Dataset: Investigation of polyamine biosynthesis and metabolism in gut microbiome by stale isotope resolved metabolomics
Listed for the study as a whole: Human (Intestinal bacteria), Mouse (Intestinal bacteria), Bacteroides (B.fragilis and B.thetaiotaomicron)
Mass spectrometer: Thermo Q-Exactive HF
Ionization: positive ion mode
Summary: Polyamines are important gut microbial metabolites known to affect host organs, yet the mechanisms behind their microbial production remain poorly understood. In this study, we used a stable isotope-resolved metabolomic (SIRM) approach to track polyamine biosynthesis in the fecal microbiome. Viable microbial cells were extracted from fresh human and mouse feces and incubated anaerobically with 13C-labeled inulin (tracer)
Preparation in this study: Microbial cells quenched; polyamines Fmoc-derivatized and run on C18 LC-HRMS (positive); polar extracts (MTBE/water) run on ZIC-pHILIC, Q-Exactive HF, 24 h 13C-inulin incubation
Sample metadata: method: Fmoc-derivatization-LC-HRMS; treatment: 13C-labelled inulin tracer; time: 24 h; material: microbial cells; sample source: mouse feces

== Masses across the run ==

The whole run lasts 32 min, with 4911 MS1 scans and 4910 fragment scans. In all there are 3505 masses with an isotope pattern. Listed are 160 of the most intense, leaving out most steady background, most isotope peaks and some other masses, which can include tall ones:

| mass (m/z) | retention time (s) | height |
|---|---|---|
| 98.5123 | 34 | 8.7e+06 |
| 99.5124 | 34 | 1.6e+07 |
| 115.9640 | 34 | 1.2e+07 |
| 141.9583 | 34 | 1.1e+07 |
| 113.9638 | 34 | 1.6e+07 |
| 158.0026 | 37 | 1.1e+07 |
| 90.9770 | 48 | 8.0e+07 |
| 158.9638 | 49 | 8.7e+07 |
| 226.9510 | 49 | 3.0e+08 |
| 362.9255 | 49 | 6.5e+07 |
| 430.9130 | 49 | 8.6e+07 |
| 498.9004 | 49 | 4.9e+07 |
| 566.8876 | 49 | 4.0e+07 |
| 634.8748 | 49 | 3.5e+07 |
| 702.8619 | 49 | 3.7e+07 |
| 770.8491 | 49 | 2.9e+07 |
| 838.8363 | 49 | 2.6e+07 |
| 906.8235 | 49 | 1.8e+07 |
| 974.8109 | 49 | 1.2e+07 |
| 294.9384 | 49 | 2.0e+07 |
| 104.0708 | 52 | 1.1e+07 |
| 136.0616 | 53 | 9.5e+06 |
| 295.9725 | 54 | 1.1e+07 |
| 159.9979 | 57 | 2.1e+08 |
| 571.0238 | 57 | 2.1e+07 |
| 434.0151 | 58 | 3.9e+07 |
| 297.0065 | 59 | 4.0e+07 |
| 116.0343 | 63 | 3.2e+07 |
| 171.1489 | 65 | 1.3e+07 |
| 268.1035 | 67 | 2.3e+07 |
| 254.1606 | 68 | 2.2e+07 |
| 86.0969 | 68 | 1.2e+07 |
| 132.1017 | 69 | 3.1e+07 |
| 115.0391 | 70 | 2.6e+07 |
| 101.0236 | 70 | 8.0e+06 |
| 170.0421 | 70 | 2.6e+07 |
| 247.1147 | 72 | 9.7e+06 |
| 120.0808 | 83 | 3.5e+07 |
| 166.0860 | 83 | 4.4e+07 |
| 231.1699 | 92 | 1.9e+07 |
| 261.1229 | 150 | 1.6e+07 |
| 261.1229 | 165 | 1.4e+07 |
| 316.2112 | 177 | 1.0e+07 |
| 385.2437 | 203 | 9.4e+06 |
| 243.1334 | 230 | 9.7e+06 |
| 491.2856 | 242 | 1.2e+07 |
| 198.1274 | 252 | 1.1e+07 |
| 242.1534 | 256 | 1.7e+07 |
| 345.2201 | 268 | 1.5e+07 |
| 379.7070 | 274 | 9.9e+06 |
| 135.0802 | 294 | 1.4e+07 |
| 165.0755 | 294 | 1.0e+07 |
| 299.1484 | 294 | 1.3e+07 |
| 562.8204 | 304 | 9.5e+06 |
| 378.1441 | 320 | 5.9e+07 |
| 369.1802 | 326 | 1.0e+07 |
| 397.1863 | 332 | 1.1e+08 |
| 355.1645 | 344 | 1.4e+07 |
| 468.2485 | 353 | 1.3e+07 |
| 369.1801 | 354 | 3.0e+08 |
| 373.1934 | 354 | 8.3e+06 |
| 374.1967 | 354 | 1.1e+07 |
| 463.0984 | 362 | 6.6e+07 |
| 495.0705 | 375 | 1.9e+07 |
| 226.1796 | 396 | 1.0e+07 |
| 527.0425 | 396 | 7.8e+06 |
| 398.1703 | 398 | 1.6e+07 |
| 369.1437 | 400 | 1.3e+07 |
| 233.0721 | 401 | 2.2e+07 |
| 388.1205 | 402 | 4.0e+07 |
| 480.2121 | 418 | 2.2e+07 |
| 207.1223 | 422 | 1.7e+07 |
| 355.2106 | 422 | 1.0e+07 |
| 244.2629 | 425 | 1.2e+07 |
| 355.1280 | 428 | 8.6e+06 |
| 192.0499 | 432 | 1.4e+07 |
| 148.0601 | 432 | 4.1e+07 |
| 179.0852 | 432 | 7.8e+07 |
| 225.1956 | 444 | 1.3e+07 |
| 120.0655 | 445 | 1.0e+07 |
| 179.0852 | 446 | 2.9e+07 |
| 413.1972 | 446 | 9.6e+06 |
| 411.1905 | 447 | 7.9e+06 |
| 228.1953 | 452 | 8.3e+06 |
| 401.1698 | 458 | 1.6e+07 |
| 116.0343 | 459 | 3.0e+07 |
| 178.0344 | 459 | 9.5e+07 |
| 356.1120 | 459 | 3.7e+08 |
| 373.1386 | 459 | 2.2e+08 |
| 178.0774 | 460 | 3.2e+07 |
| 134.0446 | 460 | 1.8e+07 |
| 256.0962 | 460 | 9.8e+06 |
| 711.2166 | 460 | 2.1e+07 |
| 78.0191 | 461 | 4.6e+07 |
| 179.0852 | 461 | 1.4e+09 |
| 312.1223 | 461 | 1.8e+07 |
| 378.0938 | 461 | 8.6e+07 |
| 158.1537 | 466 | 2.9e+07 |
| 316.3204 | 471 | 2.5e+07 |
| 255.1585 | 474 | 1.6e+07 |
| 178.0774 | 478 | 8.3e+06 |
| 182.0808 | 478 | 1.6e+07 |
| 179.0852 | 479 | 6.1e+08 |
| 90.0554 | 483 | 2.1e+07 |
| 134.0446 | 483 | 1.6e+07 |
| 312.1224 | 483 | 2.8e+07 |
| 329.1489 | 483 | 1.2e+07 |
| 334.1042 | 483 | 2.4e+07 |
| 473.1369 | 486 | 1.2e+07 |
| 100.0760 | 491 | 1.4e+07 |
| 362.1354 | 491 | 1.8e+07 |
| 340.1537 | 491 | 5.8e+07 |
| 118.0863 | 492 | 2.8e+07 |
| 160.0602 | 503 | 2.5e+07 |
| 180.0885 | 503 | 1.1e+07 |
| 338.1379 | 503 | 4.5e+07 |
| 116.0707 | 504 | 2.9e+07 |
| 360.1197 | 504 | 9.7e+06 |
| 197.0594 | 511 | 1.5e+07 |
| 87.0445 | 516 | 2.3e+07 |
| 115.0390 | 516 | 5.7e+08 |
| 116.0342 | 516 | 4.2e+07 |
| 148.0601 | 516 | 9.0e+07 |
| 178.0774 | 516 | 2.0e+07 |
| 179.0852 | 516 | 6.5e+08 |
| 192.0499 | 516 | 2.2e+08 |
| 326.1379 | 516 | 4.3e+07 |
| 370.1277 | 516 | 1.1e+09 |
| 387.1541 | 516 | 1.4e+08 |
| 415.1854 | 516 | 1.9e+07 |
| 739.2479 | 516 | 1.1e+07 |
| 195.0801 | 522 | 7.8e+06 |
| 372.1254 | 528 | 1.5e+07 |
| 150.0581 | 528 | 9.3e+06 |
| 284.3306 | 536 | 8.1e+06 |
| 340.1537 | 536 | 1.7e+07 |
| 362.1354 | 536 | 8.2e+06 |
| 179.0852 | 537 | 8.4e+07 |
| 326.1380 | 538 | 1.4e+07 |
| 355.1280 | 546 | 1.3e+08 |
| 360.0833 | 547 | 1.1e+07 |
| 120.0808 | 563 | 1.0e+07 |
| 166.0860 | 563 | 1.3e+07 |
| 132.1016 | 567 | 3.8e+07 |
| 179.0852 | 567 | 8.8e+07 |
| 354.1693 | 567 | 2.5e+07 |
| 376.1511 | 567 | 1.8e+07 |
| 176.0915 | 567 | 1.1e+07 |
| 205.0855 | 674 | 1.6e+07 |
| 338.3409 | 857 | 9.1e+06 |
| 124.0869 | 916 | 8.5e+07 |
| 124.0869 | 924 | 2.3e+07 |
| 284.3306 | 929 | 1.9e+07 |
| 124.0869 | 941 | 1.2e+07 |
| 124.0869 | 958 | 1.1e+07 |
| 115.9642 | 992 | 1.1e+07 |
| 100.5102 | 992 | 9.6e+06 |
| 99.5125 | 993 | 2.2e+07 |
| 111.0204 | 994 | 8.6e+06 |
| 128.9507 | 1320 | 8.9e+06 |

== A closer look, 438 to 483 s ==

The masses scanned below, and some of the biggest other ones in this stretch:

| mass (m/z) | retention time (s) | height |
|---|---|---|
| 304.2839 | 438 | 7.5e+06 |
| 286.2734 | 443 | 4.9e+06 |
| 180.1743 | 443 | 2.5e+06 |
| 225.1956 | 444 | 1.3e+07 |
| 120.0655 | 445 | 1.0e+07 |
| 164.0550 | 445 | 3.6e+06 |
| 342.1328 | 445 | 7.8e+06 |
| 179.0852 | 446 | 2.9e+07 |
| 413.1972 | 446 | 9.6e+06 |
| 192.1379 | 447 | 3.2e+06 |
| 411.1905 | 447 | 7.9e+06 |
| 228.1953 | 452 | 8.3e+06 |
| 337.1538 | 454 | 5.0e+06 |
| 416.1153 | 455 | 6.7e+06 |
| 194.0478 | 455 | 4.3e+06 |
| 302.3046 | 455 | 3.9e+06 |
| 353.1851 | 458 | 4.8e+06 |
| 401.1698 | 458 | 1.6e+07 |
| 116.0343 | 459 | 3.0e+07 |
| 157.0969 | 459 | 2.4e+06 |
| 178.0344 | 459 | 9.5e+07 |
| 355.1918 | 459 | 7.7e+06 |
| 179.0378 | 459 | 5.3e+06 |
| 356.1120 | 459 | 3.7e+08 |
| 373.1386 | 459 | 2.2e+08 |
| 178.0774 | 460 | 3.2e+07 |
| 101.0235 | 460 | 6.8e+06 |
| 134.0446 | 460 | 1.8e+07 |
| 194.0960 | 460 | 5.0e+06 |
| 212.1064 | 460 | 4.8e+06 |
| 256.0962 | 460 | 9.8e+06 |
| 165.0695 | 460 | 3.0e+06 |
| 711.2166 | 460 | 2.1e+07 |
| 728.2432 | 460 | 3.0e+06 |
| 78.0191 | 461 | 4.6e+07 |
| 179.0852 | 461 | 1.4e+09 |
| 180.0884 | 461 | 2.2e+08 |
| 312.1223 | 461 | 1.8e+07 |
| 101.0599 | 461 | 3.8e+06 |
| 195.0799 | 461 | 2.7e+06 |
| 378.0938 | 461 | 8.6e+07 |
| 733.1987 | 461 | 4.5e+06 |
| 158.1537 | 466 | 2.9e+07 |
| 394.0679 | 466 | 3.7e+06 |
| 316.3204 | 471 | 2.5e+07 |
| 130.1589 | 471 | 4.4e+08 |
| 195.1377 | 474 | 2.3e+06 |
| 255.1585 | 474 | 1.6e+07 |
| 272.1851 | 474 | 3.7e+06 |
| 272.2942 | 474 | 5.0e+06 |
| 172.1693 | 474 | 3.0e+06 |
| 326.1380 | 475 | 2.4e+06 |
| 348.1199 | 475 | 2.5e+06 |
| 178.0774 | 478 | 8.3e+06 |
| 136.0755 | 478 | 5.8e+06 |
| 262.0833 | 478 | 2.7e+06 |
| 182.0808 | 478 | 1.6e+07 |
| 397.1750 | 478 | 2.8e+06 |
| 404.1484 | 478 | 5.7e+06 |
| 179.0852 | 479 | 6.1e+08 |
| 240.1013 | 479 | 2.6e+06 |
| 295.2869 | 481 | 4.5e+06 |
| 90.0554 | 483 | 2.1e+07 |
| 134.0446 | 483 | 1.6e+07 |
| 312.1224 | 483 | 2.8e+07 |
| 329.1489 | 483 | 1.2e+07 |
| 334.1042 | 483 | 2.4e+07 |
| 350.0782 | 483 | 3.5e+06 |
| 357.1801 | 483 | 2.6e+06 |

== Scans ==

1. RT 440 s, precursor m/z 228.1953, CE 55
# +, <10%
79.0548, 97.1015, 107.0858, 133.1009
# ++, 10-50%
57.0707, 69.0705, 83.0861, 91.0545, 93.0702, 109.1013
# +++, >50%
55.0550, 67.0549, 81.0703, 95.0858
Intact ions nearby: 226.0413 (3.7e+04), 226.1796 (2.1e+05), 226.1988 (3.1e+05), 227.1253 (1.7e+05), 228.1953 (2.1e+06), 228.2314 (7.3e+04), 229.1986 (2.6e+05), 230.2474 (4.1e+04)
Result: Ion formula C13H26NO2+; adduct and structure open.

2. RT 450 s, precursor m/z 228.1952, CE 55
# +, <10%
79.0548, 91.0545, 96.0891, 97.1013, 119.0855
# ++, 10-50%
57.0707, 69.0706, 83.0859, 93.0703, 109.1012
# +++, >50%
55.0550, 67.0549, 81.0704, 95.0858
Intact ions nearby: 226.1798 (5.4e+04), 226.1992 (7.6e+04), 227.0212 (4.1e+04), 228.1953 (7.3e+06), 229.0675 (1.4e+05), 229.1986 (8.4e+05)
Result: Fragments: 95.0858 C7H11+, 81.0704 C6H9+, 67.0549 C5H7+. Ion formula C13H26NO2+; adduct and structure open.

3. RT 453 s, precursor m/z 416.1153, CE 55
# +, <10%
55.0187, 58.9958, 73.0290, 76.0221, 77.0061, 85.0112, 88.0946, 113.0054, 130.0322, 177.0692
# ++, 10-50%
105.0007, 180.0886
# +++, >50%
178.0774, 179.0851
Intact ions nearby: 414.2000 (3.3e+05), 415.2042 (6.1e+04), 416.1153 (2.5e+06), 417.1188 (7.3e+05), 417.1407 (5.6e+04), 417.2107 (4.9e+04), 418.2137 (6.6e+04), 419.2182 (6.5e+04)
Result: Fragments: 179.0851 C14H11+, 105.0007 C3H5O2S+. Ion formula C21H22NO6S+; adduct and structure open. Class: Fluorenes.

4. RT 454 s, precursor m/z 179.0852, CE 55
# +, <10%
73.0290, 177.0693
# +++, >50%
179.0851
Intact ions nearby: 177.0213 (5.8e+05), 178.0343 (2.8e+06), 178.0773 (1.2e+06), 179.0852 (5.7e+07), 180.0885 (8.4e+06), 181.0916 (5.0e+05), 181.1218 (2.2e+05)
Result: Ion formula C14H11+; adduct and structure open. Possibly formed in the source.

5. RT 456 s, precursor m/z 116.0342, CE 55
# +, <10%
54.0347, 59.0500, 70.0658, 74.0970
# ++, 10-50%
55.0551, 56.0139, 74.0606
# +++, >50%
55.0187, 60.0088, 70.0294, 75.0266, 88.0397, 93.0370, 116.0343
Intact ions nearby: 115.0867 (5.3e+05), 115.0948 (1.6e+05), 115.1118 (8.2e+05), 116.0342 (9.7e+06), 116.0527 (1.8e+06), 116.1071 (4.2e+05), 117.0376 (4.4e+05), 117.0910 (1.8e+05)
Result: Precursor loses CO to 88.0397, CH2O2 to 70.0294, C2H4O2 to 56.0139. Fragments: 88.0397 C3H6NO2+, 55.0187 C3H3O+. C4H6NO3+; most likely C4H5NO3 as [M+H]+. No structure assigned.
Structure candidates for C4H5NO3 [M+H]+, most likely first: 16% N-Hydroxysuccinimide, O=C1CCC(=O)N1O; 3% 5-hydroxyiminooxolan-2-one, O=C1CCC(=NO)O1; 81% other

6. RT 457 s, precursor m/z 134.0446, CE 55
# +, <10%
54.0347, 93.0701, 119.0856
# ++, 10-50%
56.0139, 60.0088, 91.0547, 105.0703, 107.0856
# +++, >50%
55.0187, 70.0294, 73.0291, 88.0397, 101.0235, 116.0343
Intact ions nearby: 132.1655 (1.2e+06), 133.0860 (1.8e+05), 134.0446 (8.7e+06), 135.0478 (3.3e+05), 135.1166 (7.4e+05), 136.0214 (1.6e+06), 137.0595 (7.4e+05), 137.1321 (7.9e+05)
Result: Fragments: 116.0343 C4H6NO3+, 88.0397 C3H6NO2+, 73.0291 C3H5O2+, 70.0294 C3H4NO+, 56.0139 C2H2NO+, 55.0187 C3H3O+. C4H8NO4+; most likely C4H7NO4 as [M+H]+. No structure assigned.
Structure candidates for C4H7NO4 [M+H]+, most likely first: 44% 4-(hydroxyamino)-4-oxobutanoic acid, O=C(O)CCC(=O)NO; 5% N,4-dihydroxy-2-oxobutanamide, O=C(CCO)C(=O)NO; 5% N,4-dihydroxy-3-oxobutanamide, O=C(CO)CC(=O)NO; 5% N-hydroperoxy-4-oxobutanamide, O=CCCC(=O)NOO; 4% 3-(hydroxyamino)-2-methyl-3-oxopropanoic acid, CC(C(=O)O)C(=O)NO; 37% other

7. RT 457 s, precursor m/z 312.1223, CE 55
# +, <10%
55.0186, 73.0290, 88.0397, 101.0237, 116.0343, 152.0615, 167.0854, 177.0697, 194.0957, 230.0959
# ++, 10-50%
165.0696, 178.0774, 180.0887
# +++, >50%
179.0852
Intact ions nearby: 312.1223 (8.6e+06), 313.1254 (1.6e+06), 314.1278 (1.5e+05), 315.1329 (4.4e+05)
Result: Assigned ions: 179.0852 C14H11+, 165.0696 C13H9+. Ion formula C18H18NO4+; adduct and structure open.

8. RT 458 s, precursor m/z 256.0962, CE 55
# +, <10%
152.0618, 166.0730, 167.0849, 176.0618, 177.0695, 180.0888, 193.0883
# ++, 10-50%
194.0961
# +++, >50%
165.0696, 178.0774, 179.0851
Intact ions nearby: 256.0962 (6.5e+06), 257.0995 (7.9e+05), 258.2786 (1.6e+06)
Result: Fragment formulas: 179.0851 C14H11+, 165.0696 C13H9+. Ion formula probably C15H14NO3+.
Structure candidates for C15H13NO3 [M+H]+, most likely first: 14% O=C(O)N(O)CC1c2ccccc2-c2ccccc21 (in silico); 86% other

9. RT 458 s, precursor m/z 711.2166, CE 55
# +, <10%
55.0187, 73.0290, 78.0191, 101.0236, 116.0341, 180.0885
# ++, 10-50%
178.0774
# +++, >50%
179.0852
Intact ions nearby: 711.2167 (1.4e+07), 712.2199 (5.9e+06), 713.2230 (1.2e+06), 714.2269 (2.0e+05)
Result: C38H35N2O12+; most likely C19H17NO6 as [2M+H]+. No structure assigned. Class: Fluorenes. This ion alone may not settle the call.

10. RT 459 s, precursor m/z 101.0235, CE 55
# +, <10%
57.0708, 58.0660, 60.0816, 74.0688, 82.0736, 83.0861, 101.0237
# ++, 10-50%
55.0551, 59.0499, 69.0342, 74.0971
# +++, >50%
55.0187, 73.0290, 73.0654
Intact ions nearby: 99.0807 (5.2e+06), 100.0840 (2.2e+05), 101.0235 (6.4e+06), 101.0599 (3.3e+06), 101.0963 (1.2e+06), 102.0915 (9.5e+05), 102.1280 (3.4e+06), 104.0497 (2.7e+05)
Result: Precursor loses CO to 73.0290, CH2O2 to 55.0187. Ion formula C4H5O3+; adduct and structure open. Possibly formed in the source.

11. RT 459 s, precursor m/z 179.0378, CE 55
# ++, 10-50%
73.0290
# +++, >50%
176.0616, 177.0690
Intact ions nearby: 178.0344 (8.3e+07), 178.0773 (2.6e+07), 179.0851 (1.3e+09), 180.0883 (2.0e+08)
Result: Ion formula probably C5H8NO6+. The selected precursor is its M+1 isotope peak. The spectrum may be mixed.

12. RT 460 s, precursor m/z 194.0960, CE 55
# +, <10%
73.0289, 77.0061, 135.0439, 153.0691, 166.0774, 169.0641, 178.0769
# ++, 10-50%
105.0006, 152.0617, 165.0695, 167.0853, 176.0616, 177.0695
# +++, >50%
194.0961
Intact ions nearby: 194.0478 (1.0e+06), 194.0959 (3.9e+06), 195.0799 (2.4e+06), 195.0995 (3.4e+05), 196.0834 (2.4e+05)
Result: Comes out with scan 8, which has this ion among its fragments, so it may be a piece formed before the scan. Going by this scan only: Fragment formulas: 177.0695 C14H9+, 167.0853 C13H11+, 165.0695 C13H9+, 153.0691 C12H9+. Ion formula C14H12N+; adduct and structure open.

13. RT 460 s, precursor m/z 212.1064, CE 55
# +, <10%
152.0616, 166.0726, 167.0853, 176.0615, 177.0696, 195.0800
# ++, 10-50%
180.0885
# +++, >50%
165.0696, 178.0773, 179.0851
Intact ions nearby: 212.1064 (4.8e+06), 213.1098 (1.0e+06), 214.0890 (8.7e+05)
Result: Fragment formulas: 177.0696 C14H9+, 167.0853 C13H11+, 165.0696 C13H9+. Ion formula C14H14NO+; adduct and structure open.

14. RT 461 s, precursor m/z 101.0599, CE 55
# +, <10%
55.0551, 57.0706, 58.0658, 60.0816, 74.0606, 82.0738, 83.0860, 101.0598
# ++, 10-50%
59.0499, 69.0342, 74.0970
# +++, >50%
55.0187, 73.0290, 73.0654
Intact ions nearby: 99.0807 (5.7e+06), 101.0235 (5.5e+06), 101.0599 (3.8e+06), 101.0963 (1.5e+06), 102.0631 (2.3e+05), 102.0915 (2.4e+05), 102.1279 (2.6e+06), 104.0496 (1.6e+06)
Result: Precursor loses CO to 73.0654, C2H4 to 73.0290, C2H6O to 55.0187. Assigned product ions: 73.0654 C4H9O+, 73.0290 C3H5O2+. C5H9O2+; most likely C5H8O2 as [M+H]+. No structure assigned. Class: Carboxylic acids and derivatives. The spectrum may be mixed.
Structure candidates, most likely first: 6% Ethyl lactate, CCOC(=O)C(C)O as [M+H-H2O]+; 5% Cyclobutanecarboxylic acid, O=C(O)C1CCC1 as [M+H]+; 4% Ethyl acrylate, C=CC(=O)OCC as [M+H]+; 85% other

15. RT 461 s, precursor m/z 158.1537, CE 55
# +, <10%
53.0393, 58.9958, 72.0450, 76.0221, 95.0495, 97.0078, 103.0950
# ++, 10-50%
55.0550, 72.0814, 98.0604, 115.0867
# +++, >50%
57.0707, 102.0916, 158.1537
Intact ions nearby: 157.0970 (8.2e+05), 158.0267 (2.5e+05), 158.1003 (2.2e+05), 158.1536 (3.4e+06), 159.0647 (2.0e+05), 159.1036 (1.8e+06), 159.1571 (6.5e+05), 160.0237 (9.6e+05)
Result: Precursor loses C4H8 to 102.0916. Fragments: 102.0916 C5H12NO+, 72.0814 C4H10N+, 57.0707 C4H9+, 55.0550 C4H7+. C9H20NO+; most likely C9H19NO as [M+H]+. No structure assigned.
Structure candidates for C9H19NO [M+H]+, most likely first: 30% N,N-dibutylformamide, CCCCN(C=O)CCCC; 70% other

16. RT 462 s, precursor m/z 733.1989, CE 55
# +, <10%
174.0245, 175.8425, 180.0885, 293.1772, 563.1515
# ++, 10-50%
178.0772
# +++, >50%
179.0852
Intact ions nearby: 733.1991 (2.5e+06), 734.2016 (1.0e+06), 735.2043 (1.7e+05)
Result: Comes out with scan 9, and together they fit one molecule, C19H17NO6, as [2M+H]+ there and [2M+Na]+ here. That would make the ion C38H34N2NaO12+.

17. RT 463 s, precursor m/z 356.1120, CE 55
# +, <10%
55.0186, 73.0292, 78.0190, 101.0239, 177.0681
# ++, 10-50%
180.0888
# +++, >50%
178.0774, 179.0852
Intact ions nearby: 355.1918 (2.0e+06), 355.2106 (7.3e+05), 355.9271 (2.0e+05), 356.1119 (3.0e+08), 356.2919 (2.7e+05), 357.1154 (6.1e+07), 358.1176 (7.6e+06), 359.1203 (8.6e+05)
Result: Appears at about the same time as scan 9, and the two masses fit one molecule, C19H17NO6, as [2M+H]+ there and [M+H]+ here. That would make the ion C19H18NO6+.

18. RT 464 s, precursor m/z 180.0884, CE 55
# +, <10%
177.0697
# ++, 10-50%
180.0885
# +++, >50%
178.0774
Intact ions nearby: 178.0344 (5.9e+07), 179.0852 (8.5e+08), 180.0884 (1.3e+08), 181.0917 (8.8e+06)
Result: Ion formula C14H11+; adduct and structure open. The selected precursor is its M+1 isotope peak.

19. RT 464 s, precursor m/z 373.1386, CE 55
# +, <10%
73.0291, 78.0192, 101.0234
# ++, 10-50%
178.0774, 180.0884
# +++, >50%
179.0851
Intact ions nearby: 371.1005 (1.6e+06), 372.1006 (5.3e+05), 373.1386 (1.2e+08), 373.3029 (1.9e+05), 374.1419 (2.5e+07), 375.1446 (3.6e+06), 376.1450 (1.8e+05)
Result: Comes out with scan 9, and the two masses fit one molecule, C19H17NO6, as [2M+H]+ there and [M+NH4]+ here. So this ion is probably C19H21N2O6+.
Structure candidates for C19H17NO6 [M+NH4]+, most likely first: 17% O=C(O)CCC(=O)NOC(=O)OCC1c2ccccc2-c2ccccc21; 6% O=C(O)CCC(=O)ONC(=O)OCC1c2ccccc2-c2ccccc21 (in silico); 3% O=C(O)CCC(=O)NOC(=O)OCc1cccc2c1Cc1ccccc1-2; 74% other

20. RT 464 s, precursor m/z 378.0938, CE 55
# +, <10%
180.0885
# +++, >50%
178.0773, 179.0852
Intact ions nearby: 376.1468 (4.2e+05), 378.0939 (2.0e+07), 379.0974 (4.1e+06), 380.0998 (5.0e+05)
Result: Elutes with scan 9, and together they fit one molecule, C19H17NO6, as [2M+H]+ there and [M+Na]+ here. The ion is then C19H17NNaO6+.

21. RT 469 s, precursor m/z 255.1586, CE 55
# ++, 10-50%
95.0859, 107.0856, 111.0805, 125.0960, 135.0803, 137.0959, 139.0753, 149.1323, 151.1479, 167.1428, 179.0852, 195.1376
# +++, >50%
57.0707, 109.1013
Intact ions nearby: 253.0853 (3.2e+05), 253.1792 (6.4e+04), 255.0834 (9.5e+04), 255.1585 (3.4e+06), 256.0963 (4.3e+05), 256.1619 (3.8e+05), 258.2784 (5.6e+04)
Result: Fragments: 149.1323 C11H17+, 109.1013 C8H13+, 95.0859 C7H11+, 57.0707 C4H9+. C14H23O4+; most likely C14H22O4 as [M+H]+. No structure assigned.

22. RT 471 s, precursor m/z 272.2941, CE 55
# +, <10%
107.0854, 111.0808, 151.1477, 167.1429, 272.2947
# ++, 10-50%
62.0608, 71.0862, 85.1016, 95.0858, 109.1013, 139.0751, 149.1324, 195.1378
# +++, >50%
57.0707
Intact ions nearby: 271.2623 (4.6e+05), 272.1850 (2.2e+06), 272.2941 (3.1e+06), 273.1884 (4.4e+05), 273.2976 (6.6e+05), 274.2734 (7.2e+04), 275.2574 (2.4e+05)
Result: C17H38NO+; most likely C17H37NO as [M+H]+. No structure assigned.

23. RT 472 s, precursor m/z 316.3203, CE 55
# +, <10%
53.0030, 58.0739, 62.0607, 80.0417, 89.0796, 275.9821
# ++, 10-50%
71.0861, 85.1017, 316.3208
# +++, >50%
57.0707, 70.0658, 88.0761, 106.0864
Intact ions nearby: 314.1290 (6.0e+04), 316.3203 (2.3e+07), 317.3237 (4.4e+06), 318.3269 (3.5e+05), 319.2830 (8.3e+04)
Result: Assigned ions: 85.1017 C6H13+, 71.0861 C5H11+, 57.0707 C4H9+. Ion formula C19H42NO2+; adduct and structure open.

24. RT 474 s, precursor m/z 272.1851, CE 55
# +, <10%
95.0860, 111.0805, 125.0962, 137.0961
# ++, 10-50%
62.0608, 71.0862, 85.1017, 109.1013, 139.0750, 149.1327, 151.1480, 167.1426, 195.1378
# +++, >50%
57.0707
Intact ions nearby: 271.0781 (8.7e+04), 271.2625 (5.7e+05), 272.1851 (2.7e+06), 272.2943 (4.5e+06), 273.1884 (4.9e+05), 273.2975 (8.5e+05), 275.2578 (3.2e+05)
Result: Appears at about the same time as scan 21, and together they fit one molecule, C14H22O4, as [M+H]+ there and [M+NH4]+ here. So this ion is probably C14H26NO4+.

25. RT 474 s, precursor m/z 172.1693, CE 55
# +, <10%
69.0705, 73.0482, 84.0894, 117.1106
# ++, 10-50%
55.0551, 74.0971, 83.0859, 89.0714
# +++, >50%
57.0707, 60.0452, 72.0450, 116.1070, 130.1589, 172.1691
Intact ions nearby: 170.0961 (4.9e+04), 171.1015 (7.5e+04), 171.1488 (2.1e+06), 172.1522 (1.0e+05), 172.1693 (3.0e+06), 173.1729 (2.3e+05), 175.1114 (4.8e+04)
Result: Fragment formulas: 130.1589 C8H20N+, 116.1070 C6H14NO+, 72.0450 C3H6NO+, 60.0452 C2H6NO+. C10H22NO+; most likely C10H21NO as [M+H]+. No structure assigned.
Structure candidates for C10H21NO [M+H]+, most likely first: 50% N,N-Dibutylacetamide, CCCCN(CCCC)C(C)=O; 50% other

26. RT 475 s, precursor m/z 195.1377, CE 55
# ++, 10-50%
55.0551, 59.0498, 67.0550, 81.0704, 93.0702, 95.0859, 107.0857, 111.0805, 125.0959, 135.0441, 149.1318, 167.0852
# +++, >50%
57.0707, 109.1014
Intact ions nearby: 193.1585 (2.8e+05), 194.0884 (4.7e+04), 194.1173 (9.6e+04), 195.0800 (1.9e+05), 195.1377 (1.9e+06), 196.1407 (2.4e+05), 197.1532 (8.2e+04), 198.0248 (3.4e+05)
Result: Appears at about the same time as scan 21, whose fragments include this mass, so it may be a piece broken off in the ion source. Without that clue: Ion formula C12H19O2+; adduct and structure open.

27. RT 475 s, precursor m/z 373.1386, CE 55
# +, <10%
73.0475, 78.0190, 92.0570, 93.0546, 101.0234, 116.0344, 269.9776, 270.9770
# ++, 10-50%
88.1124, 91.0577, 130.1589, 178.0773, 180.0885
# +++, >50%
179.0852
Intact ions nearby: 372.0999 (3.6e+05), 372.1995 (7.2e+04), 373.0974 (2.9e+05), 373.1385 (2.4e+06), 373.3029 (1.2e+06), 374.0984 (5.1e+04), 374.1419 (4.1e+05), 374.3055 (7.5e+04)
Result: This mass peaks at the same time as that of scan 9, and the two masses fit one molecule, C19H17NO6, as [2M+H]+ there and [M+NH4]+ here. The ion is then C19H21N2O6+.
Structure candidates for C19H17NO6 [M+NH4]+, most likely first: 17% O=C(O)CCC(=O)NOC(=O)OCC1c2ccccc2-c2ccccc21; 6% O=C(O)CCC(=O)ONC(=O)OCC1c2ccccc2-c2ccccc21 (in silico); 3% O=C(O)CCC(=O)NOC(=O)OCc1cccc2c1Cc1ccccc1-2; 74% other

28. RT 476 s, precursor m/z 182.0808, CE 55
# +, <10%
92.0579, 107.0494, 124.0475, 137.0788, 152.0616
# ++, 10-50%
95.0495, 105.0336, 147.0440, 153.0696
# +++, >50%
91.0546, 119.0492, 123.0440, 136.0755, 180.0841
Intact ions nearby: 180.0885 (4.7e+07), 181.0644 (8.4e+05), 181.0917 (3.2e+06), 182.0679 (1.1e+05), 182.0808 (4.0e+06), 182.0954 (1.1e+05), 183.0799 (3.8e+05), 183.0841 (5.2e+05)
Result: The precursor loses CH2O2 (formic acid (or H2O + CO)) to 136.0755. Diagnostic: 136.0755 tyrosine immonium, 91.0546 benzyl/tropylium. C9H11NO3, [M+H]+: Tyrosine or an isomer (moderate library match). NC(Cc1ccc(O)cc1)C(=O)O

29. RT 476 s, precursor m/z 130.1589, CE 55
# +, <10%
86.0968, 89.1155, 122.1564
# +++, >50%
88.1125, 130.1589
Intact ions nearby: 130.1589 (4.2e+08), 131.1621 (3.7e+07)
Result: Ion formula C8H20N+; adduct and structure open.

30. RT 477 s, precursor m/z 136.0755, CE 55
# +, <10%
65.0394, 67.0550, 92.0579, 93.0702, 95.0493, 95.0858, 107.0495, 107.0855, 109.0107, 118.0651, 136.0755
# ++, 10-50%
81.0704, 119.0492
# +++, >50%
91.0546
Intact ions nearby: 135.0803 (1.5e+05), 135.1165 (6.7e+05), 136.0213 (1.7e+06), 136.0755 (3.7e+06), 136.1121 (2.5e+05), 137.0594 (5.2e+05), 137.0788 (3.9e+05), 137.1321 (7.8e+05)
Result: Comes out with scan 28, whose fragments include this mass, so it may be a piece formed before the scan. Going by this scan only: Assigned ions: 119.0492 C8H7O+, 91.0546 C7H7+, 81.0704 C6H9+. Ion formula C8H10NO+; adduct and structure open. Possibly formed in the source.

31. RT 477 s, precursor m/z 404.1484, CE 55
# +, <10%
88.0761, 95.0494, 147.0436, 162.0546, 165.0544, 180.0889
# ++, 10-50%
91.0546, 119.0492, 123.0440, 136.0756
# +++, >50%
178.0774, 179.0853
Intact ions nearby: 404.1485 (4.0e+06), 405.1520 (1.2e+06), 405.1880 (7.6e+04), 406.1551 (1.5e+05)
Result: Assigned ions: 179.0853 C14H11+, 136.0756 C8H10NO+. [M+H]+ of C24H21NO5; best candidate, uncertain: Fmoc-Tyr-OH, O=C(NC(Cc1ccc(O)cc1)C(=O)O)OCC1c2ccccc2-c2ccccc21. Class: Carboxylic acids and derivatives.
Structure candidates for C24H21NO5 [M+H]+, most likely first: 61% Fmoc-Tyr-OH, O=C(NC(Cc1ccc(O)cc1)C(=O)O)OCC1c2ccccc2-c2ccccc21; 39% other

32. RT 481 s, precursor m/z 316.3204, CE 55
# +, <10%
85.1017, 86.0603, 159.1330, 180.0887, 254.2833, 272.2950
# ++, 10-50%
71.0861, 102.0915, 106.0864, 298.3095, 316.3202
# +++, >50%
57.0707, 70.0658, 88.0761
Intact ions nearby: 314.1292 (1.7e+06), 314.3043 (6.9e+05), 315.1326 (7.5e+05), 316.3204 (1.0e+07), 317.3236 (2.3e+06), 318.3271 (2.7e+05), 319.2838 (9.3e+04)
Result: Fragment formulas: 71.0861 C5H11+, 57.0707 C4H9+. Ion formula C19H42NO2+; adduct and structure open.

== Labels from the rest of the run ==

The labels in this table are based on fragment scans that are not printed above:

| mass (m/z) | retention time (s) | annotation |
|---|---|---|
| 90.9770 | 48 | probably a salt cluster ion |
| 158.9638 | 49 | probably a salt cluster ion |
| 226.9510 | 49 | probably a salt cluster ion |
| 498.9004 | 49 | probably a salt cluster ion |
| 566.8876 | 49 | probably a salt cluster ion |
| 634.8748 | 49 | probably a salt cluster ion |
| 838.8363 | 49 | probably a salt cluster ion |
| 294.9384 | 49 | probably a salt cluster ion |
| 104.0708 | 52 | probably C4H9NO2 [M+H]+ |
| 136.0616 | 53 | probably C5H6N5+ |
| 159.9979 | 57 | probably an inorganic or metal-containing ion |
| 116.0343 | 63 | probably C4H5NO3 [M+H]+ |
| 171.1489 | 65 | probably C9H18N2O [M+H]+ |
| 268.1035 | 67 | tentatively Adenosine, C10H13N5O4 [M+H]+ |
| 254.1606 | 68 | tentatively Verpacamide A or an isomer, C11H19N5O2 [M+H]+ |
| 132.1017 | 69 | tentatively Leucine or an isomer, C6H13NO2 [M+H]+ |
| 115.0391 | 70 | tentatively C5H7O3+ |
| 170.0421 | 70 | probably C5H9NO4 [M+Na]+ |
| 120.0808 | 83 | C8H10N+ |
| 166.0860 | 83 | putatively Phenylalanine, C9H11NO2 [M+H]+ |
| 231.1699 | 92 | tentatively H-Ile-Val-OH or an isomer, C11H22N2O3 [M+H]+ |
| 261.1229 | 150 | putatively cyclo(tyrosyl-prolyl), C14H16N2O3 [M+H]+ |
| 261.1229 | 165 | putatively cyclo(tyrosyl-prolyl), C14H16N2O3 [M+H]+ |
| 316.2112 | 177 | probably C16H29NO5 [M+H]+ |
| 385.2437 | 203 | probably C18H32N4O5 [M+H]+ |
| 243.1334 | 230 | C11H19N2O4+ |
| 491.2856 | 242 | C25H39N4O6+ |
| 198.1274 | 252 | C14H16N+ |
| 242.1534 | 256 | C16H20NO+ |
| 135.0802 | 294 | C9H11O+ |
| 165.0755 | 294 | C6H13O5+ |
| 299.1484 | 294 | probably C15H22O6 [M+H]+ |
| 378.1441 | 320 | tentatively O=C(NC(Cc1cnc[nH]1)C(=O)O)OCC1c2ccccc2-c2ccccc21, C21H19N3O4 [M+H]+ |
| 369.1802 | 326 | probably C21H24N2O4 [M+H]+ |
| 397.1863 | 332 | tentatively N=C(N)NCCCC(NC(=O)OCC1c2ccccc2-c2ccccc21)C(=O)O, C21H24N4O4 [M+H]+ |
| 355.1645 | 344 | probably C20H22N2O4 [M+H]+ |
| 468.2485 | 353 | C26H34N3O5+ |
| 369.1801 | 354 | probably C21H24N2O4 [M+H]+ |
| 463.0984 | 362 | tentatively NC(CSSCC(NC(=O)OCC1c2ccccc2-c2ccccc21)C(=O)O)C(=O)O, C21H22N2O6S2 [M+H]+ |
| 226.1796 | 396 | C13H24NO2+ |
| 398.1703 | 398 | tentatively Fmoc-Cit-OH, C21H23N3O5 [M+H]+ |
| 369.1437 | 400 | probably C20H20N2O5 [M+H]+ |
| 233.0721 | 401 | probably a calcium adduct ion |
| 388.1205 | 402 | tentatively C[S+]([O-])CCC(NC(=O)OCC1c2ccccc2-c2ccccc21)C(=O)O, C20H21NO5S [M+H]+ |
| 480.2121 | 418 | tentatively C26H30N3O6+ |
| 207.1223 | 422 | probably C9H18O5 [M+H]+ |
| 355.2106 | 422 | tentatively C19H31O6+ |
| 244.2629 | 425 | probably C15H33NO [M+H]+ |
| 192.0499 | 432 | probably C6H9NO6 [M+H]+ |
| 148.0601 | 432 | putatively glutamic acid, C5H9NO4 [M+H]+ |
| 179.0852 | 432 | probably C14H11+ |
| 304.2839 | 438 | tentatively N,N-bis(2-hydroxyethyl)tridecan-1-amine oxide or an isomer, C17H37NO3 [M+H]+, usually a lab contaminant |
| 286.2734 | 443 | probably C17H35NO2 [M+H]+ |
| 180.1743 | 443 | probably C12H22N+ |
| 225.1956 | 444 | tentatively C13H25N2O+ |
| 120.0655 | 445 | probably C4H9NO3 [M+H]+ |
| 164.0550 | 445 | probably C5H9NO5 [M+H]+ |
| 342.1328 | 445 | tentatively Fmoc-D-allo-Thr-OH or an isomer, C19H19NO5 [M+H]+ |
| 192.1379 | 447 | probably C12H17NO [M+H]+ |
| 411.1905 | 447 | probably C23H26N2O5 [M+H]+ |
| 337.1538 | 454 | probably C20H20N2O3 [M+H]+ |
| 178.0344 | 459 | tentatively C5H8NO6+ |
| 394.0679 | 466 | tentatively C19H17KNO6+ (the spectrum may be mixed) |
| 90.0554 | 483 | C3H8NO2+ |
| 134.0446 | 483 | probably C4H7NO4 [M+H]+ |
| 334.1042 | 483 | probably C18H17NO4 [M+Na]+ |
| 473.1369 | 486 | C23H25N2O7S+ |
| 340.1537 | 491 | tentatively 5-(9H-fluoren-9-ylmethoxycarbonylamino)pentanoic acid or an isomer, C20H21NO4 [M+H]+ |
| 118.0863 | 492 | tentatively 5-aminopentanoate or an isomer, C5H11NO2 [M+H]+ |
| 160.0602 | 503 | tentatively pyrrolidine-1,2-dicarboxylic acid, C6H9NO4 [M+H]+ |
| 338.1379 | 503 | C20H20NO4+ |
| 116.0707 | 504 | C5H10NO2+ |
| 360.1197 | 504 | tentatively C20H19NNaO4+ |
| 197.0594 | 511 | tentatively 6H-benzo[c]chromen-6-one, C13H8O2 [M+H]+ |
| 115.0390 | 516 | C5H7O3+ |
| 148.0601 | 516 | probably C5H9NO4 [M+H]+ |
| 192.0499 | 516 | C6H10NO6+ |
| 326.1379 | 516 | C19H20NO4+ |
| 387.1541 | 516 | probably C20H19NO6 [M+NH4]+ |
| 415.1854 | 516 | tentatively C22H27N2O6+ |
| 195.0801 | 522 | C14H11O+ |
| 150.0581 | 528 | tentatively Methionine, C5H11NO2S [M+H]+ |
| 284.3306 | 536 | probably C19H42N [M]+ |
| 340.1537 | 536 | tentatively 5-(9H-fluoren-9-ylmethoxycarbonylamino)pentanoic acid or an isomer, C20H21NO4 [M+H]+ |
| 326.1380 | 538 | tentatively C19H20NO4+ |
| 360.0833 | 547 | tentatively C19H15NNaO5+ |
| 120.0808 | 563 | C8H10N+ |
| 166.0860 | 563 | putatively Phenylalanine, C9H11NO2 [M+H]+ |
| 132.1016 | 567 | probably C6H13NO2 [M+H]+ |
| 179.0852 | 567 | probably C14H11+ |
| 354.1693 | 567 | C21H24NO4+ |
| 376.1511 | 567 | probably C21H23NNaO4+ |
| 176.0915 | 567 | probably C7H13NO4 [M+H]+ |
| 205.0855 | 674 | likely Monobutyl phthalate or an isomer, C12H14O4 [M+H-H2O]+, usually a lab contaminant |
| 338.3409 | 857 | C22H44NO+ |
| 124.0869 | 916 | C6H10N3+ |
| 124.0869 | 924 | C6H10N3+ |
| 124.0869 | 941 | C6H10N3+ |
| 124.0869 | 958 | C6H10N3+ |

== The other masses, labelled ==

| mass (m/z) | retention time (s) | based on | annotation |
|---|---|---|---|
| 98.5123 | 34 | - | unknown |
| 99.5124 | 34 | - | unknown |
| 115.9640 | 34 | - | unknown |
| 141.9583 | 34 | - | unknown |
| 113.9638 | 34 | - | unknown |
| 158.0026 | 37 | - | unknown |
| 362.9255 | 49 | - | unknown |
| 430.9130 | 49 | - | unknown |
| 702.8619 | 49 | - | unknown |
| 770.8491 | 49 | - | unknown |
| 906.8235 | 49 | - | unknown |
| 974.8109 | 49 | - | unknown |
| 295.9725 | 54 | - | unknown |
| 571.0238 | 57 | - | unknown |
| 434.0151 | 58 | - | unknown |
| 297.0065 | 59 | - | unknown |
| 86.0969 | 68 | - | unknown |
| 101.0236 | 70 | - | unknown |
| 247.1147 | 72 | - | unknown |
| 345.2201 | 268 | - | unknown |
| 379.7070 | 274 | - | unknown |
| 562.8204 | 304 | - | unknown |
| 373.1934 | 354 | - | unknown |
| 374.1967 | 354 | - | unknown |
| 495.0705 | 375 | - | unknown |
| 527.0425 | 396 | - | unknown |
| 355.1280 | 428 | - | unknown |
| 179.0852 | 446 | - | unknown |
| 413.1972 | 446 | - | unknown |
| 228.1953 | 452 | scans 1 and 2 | C13H26NO2+ |
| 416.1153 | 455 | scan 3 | C21H22NO6S+ |
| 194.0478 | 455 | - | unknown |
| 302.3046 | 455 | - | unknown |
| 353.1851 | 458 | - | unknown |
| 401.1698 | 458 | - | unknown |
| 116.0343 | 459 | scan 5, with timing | probably [M+H-H2O]+ of the molecule that gives 134.0446 (C4H7NO4) |
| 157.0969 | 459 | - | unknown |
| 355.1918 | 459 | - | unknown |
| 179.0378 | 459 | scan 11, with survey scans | probably an isotope peak of 178.0344 |
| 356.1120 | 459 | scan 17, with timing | probably [M+H]+ of the molecule that gives 373.1386 (C19H17NO6) |
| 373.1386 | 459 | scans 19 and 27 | probably C19H17NO6 [M+NH4]+ |
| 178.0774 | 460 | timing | probably an in-source fragment of the molecule that gives 373.1386 (C19H17NO6) |
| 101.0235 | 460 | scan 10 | probably C4H5O3+ |
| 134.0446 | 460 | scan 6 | probably C4H7NO4 [M+H]+ |
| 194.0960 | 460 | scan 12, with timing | C14H12N+, probably an in-source fragment of the molecule that gives 256.0962 (tentatively C15H14NO3+) |
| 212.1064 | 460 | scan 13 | C14H14NO+, which with 195.0799 fits [M+H]+ of C14H13NO |
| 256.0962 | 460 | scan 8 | tentatively C15H14NO3+ |
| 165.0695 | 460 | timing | probably an in-source fragment of the molecule that gives 312.1223 (C18H18NO4+) |
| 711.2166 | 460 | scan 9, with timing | probably [2M+H]+ of the molecule that gives 373.1386 (C19H17NO6) |
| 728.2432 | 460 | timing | probably [2M+NH4]+ of the molecule that gives 373.1386 (C19H17NO6) |
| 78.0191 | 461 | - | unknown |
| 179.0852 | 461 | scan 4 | probably C14H11+ |
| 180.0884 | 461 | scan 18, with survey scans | probably an isotope peak of 179.0852 |
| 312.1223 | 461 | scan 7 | C18H18NO4+ |
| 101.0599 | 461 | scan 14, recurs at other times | probably C5H8O2 [M+H]+ (the spectrum may be mixed) (perhaps background, or a peak's tail) |
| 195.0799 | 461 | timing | probably [M+H-NH3]+ of the molecule that gives 212.1064 (C14H13NO) |
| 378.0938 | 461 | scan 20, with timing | probably [M+Na]+ of the molecule that gives 373.1386 (C19H17NO6) |
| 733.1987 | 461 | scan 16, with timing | probably [2M+Na]+ of the molecule that gives 373.1386 (C19H17NO6) |
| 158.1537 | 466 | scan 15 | probably C9H19NO [M+H]+ |
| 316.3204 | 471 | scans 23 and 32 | C19H42NO2+ |
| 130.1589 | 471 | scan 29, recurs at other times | C8H20N+ (perhaps background, or a peak's tail) |
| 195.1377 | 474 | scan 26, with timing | C12H19O2+, probably an in-source fragment of the molecule that gives 255.1585 (C14H22O4) |
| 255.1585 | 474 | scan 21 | probably C14H22O4 [M+H]+ |
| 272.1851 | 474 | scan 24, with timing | probably [M+NH4]+ of the molecule that gives 255.1585 (C14H22O4) |
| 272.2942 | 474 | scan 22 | probably C17H37NO [M+H]+ |
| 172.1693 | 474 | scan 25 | probably C10H21NO [M+H]+ |
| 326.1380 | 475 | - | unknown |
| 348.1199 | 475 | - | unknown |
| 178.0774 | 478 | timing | probably an in-source fragment of the molecule that gives 404.1484 (tentatively Fmoc-Tyr-OH) |
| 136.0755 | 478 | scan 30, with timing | C8H10NO+, probably an in-source fragment of the molecule that gives 182.0808 (tentatively Tyrosine or an isomer) |
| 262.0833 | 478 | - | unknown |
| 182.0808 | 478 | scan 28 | tentatively Tyrosine or an isomer, C9H11NO3 [M+H]+ |
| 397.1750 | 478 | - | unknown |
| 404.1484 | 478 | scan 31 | tentatively Fmoc-Tyr-OH, C24H21NO5 [M+H]+ |
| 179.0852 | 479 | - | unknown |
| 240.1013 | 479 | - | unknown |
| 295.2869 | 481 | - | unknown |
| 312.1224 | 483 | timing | probably [M+H]+ of the molecule that gives 334.1042 (C18H17NO4) |
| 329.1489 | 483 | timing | probably [M+NH4]+ of the molecule that gives 334.1042 (C18H17NO4) |
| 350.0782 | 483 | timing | probably [M+K]+ of the molecule that gives 334.1042 (C18H17NO4) |
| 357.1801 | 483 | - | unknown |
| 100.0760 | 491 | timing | probably [M+H-H2O]+ of the molecule that gives 118.0863 (tentatively 5-aminopentanoate or an isomer) |
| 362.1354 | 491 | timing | probably [M+Na]+ of the molecule that gives 340.1537 (C20H21NO4) |
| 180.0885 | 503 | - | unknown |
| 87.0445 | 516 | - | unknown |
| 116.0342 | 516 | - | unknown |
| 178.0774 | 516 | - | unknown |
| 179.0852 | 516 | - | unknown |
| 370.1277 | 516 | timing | probably [M+H]+ of the molecule that gives 387.1541 (C20H19NO6) |
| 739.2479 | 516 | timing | probably [2M+H]+ of the molecule that gives 387.1541 (C20H19NO6) |
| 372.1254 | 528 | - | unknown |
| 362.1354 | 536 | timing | probably [M+Na]+ of the molecule that gives 340.1537 (C20H21NO4) |
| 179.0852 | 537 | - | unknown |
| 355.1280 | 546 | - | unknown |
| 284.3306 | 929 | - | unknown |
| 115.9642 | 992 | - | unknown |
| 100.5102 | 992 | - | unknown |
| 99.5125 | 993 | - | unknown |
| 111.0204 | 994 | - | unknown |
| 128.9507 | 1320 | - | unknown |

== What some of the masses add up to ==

- At 459 s, 7 masses probably come from one molecule, C19H17NO6: 373.1386 [M+NH4]+, 356.1120 [M+H]+, 378.0938 [M+Na]+, 711.2166 [2M+H]+, 733.1987 [2M+Na]+, 728.2432 [2M+NH4]+ and 178.0774 fragment.
- At 460 s, 2 masses probably come from one molecule, C4H7NO4: 134.0446 [M+H]+ and 116.0343 [M+H-H2O]+.
- At 460 s, 2 masses probably come from one molecule, C14H13NO: 212.1064 [M+H]+ and 195.0799 [M+H-NH3]+.
- At 474 s, 3 masses probably come from one molecule, C14H22O4: 255.1585 [M+H]+, 272.1851 [M+NH4]+ and 195.1377 fragment.
- At 478 s, 2 masses probably come from one molecule, tentatively Tyrosine or an isomer (C9H11NO3): 182.0808 [M+H]+ and 136.0755 fragment.
- At 478 s, 2 masses probably come from one molecule, tentatively Fmoc-Tyr-OH (C24H21NO5): 404.1484 [M+H]+ and 178.0774 fragment.
- At 483 s, 4 masses probably come from one molecule, C18H17NO4: 334.1042 [M+Na]+, 312.1224 [M+H]+, 329.1489 [M+NH4]+ and 350.0782 [M+K]+.
- At 491 s, 2 masses probably come from one molecule, tentatively 5-(9H-fluoren-9-ylmethoxycarbonylamino)pentanoic acid or an isomer (C20H21NO4): 340.1537 [M+H]+ and 362.1354 [M+Na]+.
- At 492 s, 2 masses probably come from one molecule, tentatively 5-aminopentanoate or an isomer (C5H11NO2): 118.0863 [M+H]+ and 100.0760 [M+H-H2O]+.
- At 516 s, 3 masses probably come from one molecule, C20H19NO6: 387.1541 [M+NH4]+, 370.1277 [M+H]+ and 739.2479 [2M+H]+.
- At 536 s, 2 masses probably come from one molecule, tentatively 5-(9H-fluoren-9-ylmethoxycarbonylamino)pentanoic acid or an isomer (C20H21NO4): 340.1537 [M+H]+ and 362.1354 [M+Na]+.